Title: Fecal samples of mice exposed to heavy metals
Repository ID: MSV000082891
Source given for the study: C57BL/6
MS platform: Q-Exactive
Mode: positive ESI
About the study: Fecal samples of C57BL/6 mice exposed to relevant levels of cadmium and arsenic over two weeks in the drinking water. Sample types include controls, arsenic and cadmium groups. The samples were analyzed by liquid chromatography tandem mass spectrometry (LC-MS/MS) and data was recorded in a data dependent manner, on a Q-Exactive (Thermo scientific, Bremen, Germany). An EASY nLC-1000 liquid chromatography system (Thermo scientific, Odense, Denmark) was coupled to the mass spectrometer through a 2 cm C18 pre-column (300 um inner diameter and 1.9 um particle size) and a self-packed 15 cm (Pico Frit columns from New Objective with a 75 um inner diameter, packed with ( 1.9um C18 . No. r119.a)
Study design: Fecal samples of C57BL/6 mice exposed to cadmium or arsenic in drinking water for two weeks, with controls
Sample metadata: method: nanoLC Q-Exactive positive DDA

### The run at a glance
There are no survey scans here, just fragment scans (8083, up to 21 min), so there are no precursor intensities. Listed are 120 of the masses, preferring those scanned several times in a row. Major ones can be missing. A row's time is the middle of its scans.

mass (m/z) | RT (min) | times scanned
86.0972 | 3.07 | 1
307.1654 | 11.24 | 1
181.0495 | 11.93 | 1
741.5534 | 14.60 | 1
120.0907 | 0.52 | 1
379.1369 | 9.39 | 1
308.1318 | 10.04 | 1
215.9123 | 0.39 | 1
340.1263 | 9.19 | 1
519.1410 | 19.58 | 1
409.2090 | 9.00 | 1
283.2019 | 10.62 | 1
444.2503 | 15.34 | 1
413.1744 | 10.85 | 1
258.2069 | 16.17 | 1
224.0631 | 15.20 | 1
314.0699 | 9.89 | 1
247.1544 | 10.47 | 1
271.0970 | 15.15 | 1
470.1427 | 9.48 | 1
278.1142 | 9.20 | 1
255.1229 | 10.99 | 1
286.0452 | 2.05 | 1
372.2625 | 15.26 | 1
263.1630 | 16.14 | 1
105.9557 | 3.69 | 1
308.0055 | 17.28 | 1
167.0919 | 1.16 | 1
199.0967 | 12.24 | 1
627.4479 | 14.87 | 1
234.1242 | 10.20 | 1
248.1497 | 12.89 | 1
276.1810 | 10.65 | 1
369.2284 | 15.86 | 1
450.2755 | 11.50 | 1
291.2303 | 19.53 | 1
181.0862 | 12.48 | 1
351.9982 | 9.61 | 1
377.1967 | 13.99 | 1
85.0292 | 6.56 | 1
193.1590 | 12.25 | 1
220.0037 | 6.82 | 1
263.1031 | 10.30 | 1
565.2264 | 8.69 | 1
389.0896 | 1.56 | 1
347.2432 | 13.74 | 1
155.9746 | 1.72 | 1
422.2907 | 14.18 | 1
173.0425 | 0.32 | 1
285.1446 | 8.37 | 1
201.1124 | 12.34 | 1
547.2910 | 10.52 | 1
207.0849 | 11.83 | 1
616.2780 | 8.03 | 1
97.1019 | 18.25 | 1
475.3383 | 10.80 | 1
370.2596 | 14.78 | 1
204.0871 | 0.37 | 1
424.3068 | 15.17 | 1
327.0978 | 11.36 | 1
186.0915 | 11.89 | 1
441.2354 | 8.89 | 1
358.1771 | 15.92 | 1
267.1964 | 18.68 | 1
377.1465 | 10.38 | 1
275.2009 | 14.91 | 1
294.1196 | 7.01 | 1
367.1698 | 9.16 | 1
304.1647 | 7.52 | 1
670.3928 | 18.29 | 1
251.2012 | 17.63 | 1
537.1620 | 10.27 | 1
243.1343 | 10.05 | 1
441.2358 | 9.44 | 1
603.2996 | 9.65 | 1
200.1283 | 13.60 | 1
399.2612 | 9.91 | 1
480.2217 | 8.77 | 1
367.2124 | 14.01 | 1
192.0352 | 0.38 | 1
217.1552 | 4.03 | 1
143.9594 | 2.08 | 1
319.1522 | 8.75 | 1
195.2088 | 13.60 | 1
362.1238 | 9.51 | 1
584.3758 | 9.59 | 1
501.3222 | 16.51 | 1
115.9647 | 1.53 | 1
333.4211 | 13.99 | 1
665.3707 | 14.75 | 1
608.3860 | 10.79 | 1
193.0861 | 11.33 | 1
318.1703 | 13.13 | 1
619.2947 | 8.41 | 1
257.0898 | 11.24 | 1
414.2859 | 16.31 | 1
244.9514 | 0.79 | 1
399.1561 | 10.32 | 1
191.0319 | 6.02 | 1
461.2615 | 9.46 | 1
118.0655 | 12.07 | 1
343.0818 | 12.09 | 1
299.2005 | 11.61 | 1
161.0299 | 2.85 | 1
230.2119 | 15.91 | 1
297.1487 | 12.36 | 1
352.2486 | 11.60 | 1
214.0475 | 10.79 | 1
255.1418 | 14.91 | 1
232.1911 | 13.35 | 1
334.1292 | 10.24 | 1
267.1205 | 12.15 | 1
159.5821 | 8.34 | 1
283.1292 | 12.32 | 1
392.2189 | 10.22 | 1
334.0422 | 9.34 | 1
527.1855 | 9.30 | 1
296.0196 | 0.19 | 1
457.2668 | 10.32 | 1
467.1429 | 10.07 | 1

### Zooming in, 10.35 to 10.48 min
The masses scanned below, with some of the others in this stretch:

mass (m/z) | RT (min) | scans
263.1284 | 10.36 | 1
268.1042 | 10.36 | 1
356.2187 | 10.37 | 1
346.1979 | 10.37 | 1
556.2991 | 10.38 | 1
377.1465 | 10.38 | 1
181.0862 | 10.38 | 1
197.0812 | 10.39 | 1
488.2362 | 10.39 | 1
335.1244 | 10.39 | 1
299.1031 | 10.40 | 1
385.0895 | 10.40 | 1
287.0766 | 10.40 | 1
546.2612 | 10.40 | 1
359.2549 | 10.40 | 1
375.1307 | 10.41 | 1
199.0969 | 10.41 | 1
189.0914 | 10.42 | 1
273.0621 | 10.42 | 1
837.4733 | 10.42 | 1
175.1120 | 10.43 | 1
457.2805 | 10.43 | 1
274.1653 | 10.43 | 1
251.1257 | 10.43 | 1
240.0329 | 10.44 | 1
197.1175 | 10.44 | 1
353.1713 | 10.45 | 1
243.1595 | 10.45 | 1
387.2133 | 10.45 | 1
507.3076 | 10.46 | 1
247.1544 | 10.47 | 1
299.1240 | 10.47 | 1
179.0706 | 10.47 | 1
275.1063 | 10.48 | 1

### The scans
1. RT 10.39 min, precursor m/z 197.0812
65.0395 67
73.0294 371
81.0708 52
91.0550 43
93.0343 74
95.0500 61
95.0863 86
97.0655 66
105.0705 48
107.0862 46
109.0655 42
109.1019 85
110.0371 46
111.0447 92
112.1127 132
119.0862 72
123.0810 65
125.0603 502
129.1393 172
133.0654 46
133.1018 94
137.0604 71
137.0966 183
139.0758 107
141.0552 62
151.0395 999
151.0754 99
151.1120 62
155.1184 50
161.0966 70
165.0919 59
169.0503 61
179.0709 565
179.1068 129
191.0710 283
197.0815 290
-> Tentatively beta-Hydroxypropiovanillone, COc1cc(C(=O)CCO)ccc1O or a related isomer (C10H12O4, [M+H]+).
Possible structures for C10H12O4 [M+H]+ (probability): beta-Hydroxypropiovanillone, COc1cc(C(=O)CCO)ccc1O 0.47; 2,4'-dihydroxy-3'-methoxypropiophenone, COc1cc(C(=O)C(C)O)ccc1O 0.03; not listed 0.50
Assigned peaks: 65.0395 = C5H5+; 73.0294 = C3H5O2+; 81.0708 = C6H9+; 91.0550 = C7H7+; 93.0343 = C6H5O+; 95.0500 = C6H7O+; 95.0863 = C7H11+; 97.0655 = C6H9O+; 105.0705 = C8H9+ loss of C2H4O4; 107.0862 = C8H11+ loss of C2H2O4; 109.0655 = C7H9O+ loss of C3H4O3; 109.1019 = C8H13+ loss of C2O4; 111.0447 = C6H7O2+ loss of C4H6O2; 119.0862 = C9H11+ loss of CH2O4; 123.0810 = C8H11O+ loss of C2H2O3; 125.0603 = C7H9O2+ loss of C3H4O2; 133.0654 = C9H9O+ loss of CH2O2 + H2O; 137.0604 = C8H9O2+ loss of C2H4O2; 139.0758 = C8H11O2+ loss of C2H2O2; 141.0552 = C7H9O3+ loss of C3H4O; 151.0395 = C8H7O3+ loss of C2H6O; 151.0754 = C9H11O2+ loss of CH2O2; 169.0503 = C8H9O4+ loss of C2H4; 179.0709 = C10H11O3+ loss of H2O; 197.0815 = C10H13O4+ precursor

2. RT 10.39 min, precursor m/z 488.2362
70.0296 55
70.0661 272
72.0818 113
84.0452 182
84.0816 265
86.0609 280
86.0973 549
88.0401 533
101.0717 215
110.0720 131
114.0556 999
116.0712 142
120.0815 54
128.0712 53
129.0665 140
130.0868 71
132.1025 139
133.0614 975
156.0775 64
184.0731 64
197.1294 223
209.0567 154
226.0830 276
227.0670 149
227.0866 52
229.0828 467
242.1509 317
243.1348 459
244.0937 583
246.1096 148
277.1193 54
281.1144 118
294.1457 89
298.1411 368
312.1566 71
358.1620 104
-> Likely formula C20H33N5O9 ([M+H]+, ion C20H34N5O9+).
Assigned peaks: 70.0296 = C3H4NO+; 70.0661 = C4H8N+; 72.0818 = C4H10N+; 84.0452 = C4H6NO+; 84.0816 = C5H10N+; 86.0609 = C4H8NO+; 86.0973 = C5H12N+; 88.0401 = C3H6NO2+; 101.0717 = C4H9N2O+; 110.0720 = C5H8N3+; 114.0556 = C5H8NO2+; 116.0712 = C5H10NO2+; 120.0815 = C8H10N+; 128.0712 = C6H10NO2+; 129.0665 = C5H9N2O2+; 130.0868 = C6H12NO2+; 132.1025 = C6H14NO2+; 133.0614 = C4H9N2O3+; 156.0775 = C6H10N3O2+; 197.1294 = C10H17N2O2+; 209.0567 = C9H9N2O4+; 226.0830 = C9H12N3O4+; 227.0670 = C9H11N2O5+; 229.0828 = C9H13N2O5+; 242.1509 = C11H20N3O3+; 243.1348 = C11H19N2O4+; 244.0937 = C9H14N3O5+; 246.1096 = C9H16N3O5+; 277.1193 = C14H17N2O4+; 281.1144 = C13H17N2O5+; 294.1457 = C14H20N3O4+; 298.1411 = C13H20N3O5+; 312.1566 = C14H22N3O5+; 358.1620 = C15H24N3O7+

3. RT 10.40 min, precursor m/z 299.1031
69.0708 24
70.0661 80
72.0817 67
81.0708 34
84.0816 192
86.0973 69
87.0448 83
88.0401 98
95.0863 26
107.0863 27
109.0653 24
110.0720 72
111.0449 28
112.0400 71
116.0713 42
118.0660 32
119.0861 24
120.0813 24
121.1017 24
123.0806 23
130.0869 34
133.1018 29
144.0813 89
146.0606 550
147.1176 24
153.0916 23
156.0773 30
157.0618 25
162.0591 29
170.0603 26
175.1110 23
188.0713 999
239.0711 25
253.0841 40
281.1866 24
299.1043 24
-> Candidate ion formulas, none certain: C16H15N2O4+, score 0.72. The first would be C16H14N2O4 as [M+H]+. If C16H15N2O4+: fragment formulas: 188.0713 C11H10NO2+, 146.0606 C9H8NO+, 144.0813 C10H10N+, 112.0400 C5H6NO2+, 88.0401 C3H6NO2+, 87.0448 C4H7O2+, 70.0661 C4H8N+.

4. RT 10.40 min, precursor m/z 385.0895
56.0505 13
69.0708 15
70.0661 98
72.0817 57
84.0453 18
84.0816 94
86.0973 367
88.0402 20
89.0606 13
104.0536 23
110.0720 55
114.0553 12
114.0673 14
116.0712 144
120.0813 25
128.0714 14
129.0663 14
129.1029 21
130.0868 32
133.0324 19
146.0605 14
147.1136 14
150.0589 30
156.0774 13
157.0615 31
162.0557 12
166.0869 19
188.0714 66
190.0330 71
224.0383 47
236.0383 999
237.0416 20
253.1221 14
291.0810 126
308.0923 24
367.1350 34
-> Candidate ion formulas, none certain: C16H21N2O5S2+, score 0.56. The first would be C16H20N2O5S2 as [M+H]+. If C16H21N2O5S2+: assigned ions: 291.0810 C14H15N2O3S+, 236.0383 C11H10NO3S+, 224.0383 C10H10NO3S+, 190.0330 C10H8NOS+, 188.0714 C11H10NO2+, 116.0712 C5H10NO2+, 86.0973 C5H12N+, 84.0816 C5H10N+, 72.0817 C4H10N+, 70.0661 C4H8N+.

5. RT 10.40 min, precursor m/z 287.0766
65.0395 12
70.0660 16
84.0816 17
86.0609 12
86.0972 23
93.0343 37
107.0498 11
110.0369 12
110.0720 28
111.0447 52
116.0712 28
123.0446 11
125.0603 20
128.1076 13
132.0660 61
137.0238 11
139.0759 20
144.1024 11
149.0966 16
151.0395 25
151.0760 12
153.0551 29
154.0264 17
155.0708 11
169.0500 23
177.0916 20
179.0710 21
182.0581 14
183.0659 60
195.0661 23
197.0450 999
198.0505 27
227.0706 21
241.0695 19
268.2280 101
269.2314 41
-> Likely formula C12H14O8 ([M+H]+, ion C12H15O8+).
Assigned peaks: 111.0447 = C6H7O2+; 183.0659 = C9H11O4+; 197.0450 = C9H9O5+ loss of C3H6O3

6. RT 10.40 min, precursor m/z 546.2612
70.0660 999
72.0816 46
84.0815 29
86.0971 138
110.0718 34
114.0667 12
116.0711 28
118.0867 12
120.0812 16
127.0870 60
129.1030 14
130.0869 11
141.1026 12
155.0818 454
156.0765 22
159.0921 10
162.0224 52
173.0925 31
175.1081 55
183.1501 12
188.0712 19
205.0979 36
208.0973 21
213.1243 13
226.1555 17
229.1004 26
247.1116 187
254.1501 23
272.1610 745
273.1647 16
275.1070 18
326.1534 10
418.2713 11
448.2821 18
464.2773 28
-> Ion formula probably C23H40N5O8S+. This spectrum alone may not be enough to confirm it.
Assigned peaks: 70.0660 = C4H8N+; 72.0816 = C4H10N+; 86.0971 = C5H12N+; 127.0870 = C6H11N2O+; 155.0818 = C7H11N2O2+; 162.0224 = C5H8NO3S+; 175.1081 = C7H15N2O3+; 272.1610 = C12H22N3O4+

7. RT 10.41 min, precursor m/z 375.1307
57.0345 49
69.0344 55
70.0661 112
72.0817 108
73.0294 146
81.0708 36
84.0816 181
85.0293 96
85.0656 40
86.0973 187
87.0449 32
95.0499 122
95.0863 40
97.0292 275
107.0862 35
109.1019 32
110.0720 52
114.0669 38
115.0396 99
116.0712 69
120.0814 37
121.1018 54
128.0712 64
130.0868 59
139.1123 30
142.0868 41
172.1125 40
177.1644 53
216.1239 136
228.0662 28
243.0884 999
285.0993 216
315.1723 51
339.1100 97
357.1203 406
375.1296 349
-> Likely formula C17H18N4O6 ([M+H]+, ion C17H19N4O6+).
Assigned peaks: 57.0345 = C3H5O+; 69.0344 = C4H5O+; 70.0661 = C4H8N+; 72.0817 = C4H10N+; 73.0294 = C3H5O2+; 84.0816 = C5H10N+; 85.0293 = C4H5O2+; 86.0973 = C5H12N+; 95.0499 = C6H7O+; 95.0863 = C7H11+; 97.0292 = C5H5O2+; 110.0720 = C5H8N3+; 115.0396 = C5H7O3+; 116.0712 = C5H10NO2+; 121.1018 = C9H13+; 128.0712 = C6H10NO2+; 130.0868 = C6H12NO2+; 142.0868 = C7H12NO2+; 172.1125 = C12H14N+; 243.0884 = C12H11N4O2+; 285.0993 = C14H13N4O3+ loss of C3H6O3; 339.1100 = C17H15N4O4+ loss of 2 H2O; 357.1203 = C17H17N4O5+ loss of H2O; 375.1296 = C17H19N4O6+ precursor

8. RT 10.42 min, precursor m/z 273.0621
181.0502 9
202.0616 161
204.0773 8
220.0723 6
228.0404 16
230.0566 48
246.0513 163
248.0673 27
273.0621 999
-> Candidate ion formulas, none certain: C12H9N4O4+, score 0.80. The first would be C12H8N4O4 as [M+H]+. If C12H9N4O4+: assigned ions: 246.0513 C11H8N3O4+, 230.0566 C11H8N3O3+, 202.0616 C10H8N3O2+. Precursor loses HCN to 246.0513, HNCO to 230.0566.

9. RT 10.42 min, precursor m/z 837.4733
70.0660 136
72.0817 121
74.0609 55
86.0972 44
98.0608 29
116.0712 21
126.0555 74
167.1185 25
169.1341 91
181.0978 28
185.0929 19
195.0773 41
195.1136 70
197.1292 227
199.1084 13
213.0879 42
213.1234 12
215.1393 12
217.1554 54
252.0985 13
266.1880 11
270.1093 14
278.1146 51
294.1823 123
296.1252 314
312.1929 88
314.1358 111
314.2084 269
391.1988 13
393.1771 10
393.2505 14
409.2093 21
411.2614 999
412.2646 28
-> Ion formula probably C39H65N8O12+.
Assigned peaks: 70.0660 = C4H8N+; 72.0817 = C4H10N+; 74.0609 = C3H8NO+; 86.0972 = C5H12N+; 126.0555 = C6H8NO2+; 169.1341 = C9H17N2O+; 195.0773 = C9H11N2O3+; 195.1136 = C10H15N2O2+; 197.1292 = C10H17N2O2+; 213.0879 = C9H13N2O4+; 217.1554 = C10H21N2O3+; 278.1146 = C13H16N3O4+; 294.1823 = C15H24N3O3+; 296.1252 = C13H18N3O5+; 312.1929 = C15H26N3O4+; 314.1358 = C13H20N3O6+; 314.2084 = C15H28N3O4+

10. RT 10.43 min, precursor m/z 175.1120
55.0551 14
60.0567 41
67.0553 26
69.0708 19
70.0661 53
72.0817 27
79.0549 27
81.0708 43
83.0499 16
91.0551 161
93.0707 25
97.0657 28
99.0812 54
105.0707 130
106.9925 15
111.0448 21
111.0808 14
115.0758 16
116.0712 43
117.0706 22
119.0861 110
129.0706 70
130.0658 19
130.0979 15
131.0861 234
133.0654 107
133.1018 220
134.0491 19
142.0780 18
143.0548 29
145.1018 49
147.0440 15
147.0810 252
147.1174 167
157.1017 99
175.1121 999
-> Precursor loses CO to 147.1174, C2H4 to 147.0810, C2H2O to 133.1018, C3H6 to 133.0654. Fragments with one fitting formula: 157.1017 C12H13+, 147.1174 C11H15+, 145.1018 C11H13+, 133.1018 C10H13+, 131.0861 C10H11+, 130.0658 C9H8N+, 129.0706 C10H9+, 119.0861 C9H11+, 117.0706 C9H9+, 105.0707 C8H9+, 99.0812 C6H11O+, 97.0657 C6H9O+, 93.0707 C7H9+, 91.0551 C7H7+, 83.0499 C5H7O+, 81.0708 C6H9+, 79.0549 C6H7+, 69.0708 C5H9+, 67.0553 C5H7+, 55.0551 C4H7+.

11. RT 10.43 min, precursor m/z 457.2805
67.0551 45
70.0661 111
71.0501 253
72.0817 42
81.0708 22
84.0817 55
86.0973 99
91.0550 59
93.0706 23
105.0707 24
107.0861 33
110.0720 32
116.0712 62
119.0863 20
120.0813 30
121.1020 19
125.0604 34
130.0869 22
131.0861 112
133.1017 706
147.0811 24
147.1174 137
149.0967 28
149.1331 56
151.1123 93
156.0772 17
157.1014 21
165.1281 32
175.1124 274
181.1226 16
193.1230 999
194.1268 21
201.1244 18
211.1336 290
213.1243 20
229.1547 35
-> Fragments with one fitting formula: 149.1331 C11H17+, 147.1174 C11H15+, 133.1017 C10H13+, 131.0861 C10H11+, 116.0712 C5H10NO2+, 91.0550 C7H7+, 86.0973 C5H12N+, 84.0817 C5H10N+, 71.0501 C4H7O+, 70.0661 C4H8N+.

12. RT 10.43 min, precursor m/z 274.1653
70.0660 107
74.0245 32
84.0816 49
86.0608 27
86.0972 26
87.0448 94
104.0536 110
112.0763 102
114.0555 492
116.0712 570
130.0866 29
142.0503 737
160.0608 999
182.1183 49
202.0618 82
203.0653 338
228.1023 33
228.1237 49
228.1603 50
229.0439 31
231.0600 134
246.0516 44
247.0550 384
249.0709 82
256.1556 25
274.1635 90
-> Likely formula C13H23NO5 ([M+H]+, ion C13H24NO5+).
Assigned peaks: 70.0660 = C4H8N+; 84.0816 = C5H10N+; 87.0448 = C4H7O2+; 112.0763 = C6H10NO+; 114.0555 = C5H8NO2+; 116.0712 = C5H10NO2+; 142.0503 = C6H8NO3+; 160.0608 = C6H10NO4+; 182.1183 = C10H16NO2+ loss of C3H8O3; 228.1237 = C11H18NO4+ loss of C2H6O; 228.1603 = C12H22NO3+ loss of CH2O2; 274.1635 = C13H24NO5+ precursor

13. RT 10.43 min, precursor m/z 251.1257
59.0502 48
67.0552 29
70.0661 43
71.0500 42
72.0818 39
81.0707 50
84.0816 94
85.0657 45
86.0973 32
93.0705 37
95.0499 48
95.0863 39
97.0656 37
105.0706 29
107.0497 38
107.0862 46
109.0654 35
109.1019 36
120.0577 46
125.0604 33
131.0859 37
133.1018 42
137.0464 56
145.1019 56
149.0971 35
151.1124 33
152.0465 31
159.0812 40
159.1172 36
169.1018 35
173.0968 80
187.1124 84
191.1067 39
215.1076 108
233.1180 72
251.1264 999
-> Fragments with one fitting formula: 151.1124 C10H15O+, 137.0464 C5H5N4O+, 125.0604 C7H9O2+, 109.1019 C8H13+, 109.0654 C7H9O+, 107.0862 C8H11+, 97.0656 C6H9O+, 95.0863 C7H11+, 95.0499 C6H7O+, 93.0705 C7H9+, 86.0973 C5H12N+, 85.0657 C5H9O+, 84.0816 C5H10N+, 81.0707 C6H9+, 72.0818 C4H10N+, 71.0500 C4H7O+, 70.0661 C4H8N+, 67.0552 C5H7+, 59.0502 C3H7O+.

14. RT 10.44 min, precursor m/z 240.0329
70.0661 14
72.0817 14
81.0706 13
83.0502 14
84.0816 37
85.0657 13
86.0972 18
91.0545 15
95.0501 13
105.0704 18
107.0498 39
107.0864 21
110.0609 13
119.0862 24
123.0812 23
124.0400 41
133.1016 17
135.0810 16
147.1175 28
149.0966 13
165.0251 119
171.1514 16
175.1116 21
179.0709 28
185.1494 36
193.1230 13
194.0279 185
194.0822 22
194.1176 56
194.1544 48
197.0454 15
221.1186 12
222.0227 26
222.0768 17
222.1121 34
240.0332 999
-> Ion formula probably C10H10NO4S+. This scan alone may not settle the call.
Assigned peaks: 83.0502 = C5H7O+; 91.0545 = C7H7+; 95.0501 = C6H7O+; 105.0704 = C8H9+; 107.0498 = C7H7O+; 110.0609 = C6H8NO+; 124.0400 = C6H6NO2+; 165.0251 = C8H7NOS+•; 194.0279 = C9H8NO2S+ loss of CH2O2; 222.0227 = C10H8NO3S+ loss of H2O; 240.0332 = C10H10NO4S+ precursor

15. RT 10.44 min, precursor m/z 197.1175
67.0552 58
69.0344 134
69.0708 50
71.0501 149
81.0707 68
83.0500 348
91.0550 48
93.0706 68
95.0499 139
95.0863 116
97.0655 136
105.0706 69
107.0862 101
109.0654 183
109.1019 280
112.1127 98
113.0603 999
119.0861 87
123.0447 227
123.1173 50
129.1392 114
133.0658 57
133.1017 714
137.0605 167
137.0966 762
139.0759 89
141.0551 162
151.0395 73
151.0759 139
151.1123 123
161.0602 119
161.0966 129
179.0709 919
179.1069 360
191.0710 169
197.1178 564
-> Likely formula C11H16O3 ([M+H]+, ion C11H17O3+).
Assigned peaks: 67.0552 = C5H7+; 69.0344 = C4H5O+; 69.0708 = C5H9+; 71.0501 = C4H7O+; 81.0707 = C6H9+; 83.0500 = C5H7O+; 91.0550 = C7H7+; 93.0706 = C7H9+; 95.0499 = C6H7O+; 95.0863 = C7H11+; 97.0655 = C6H9O+; 105.0706 = C8H9+ loss of C3H8O3; 107.0862 = C8H11+ loss of C3H6O3; 109.0654 = C7H9O+ loss of C4H8O2; 109.1019 = C8H13+ loss of C3H4O3; 113.0603 = C6H9O2+ loss of C5H8O; 119.0861 = C9H11+ loss of C2H6O3; 123.0447 = C7H7O2+ loss of C4H10O; 123.1173 = C9H15+ loss of C2H2O3; 133.0658 = C9H9O+; 133.1017 = C10H13+ loss of CH2O2 + H2O; 137.0605 = C8H9O2+ loss of C3H8O; 137.0966 = C9H13O+ loss of C2H4O2; 139.0759 = C8H11O2+ loss of C3H6O; 141.0551 = C7H9O3+ loss of C4H8; 151.0759 = C9H11O2+ loss of C2H6O; 151.1123 = C10H15O+ loss of CH2O2; 161.0966 = C11H13O+ loss of 2 H2O; 179.1069 = C11H15O2+ loss of H2O; 197.1178 = C11H17O3+ precursor

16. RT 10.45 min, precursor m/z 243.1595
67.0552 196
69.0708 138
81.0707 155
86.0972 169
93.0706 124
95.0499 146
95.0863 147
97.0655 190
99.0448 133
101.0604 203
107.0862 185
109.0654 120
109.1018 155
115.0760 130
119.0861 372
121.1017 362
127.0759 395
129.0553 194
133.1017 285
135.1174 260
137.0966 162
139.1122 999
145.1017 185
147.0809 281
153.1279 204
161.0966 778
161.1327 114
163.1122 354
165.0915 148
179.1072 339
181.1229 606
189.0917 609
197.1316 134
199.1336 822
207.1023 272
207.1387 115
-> Precursor loses 2 H2O to 207.1387. Fragments with one fitting formula: 137.0966 C9H13O+, 135.1174 C10H15+, 129.0553 C6H9O3+, 127.0759 C7H11O2+, 121.1017 C9H13+, 115.0760 C6H11O2+, 109.1018 C8H13+, 109.0654 C7H9O+, 107.0862 C8H11+, 101.0604 C5H9O2+, 99.0448 C5H7O2+, 97.0655 C6H9O+, 95.0863 C7H11+, 95.0499 C6H7O+, 93.0706 C7H9+, 86.0972 C5H12N+, 81.0707 C6H9+, 69.0708 C5H9+, 67.0552 C5H7+.

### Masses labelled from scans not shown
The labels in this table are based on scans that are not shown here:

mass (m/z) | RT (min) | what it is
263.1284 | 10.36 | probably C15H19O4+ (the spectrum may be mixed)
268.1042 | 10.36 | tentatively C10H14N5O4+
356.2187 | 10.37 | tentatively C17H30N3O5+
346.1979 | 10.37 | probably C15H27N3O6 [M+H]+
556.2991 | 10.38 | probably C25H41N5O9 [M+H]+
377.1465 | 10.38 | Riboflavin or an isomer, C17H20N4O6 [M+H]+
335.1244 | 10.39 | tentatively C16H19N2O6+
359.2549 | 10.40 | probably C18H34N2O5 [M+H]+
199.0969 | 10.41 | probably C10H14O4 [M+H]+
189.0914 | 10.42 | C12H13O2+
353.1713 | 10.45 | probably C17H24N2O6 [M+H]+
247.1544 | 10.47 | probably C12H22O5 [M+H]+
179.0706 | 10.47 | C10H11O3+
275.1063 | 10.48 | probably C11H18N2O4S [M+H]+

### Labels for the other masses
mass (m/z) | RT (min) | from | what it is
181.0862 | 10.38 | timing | probably [M+H-H2O]+ of the molecule that gives 199.0969 (C10H14O4)
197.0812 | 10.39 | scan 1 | tentatively beta-Hydroxypropiovanillone or an isomer, C10H12O4 [M+H]+
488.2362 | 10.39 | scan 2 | probably C20H33N5O9 [M+H]+
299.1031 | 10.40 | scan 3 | unlabelled
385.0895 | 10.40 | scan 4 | unlabelled
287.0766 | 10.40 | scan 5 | probably C12H14O8 [M+H]+
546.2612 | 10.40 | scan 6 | tentatively C23H40N5O8S+
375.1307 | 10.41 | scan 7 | probably C17H18N4O6 [M+H]+
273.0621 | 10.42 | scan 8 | unlabelled
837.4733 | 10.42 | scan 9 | tentatively C39H65N8O12+
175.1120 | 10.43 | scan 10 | unlabelled
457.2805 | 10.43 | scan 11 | unlabelled
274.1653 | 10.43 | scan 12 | probably C13H23NO5 [M+H]+
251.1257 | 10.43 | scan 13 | unlabelled
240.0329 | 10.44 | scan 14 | tentatively C10H10NO4S+
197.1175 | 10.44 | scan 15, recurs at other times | probably C11H16O3 [M+H]+ (perhaps background, or a peak's tail)
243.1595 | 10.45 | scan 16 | unlabelled
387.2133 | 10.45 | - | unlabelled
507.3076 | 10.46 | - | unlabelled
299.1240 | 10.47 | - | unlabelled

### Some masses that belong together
- At 10.41 min, 2 masses probably come from one molecule, C10H14O4: 199.0969 [M+H]+ and 181.0862 [M+H-H2O]+.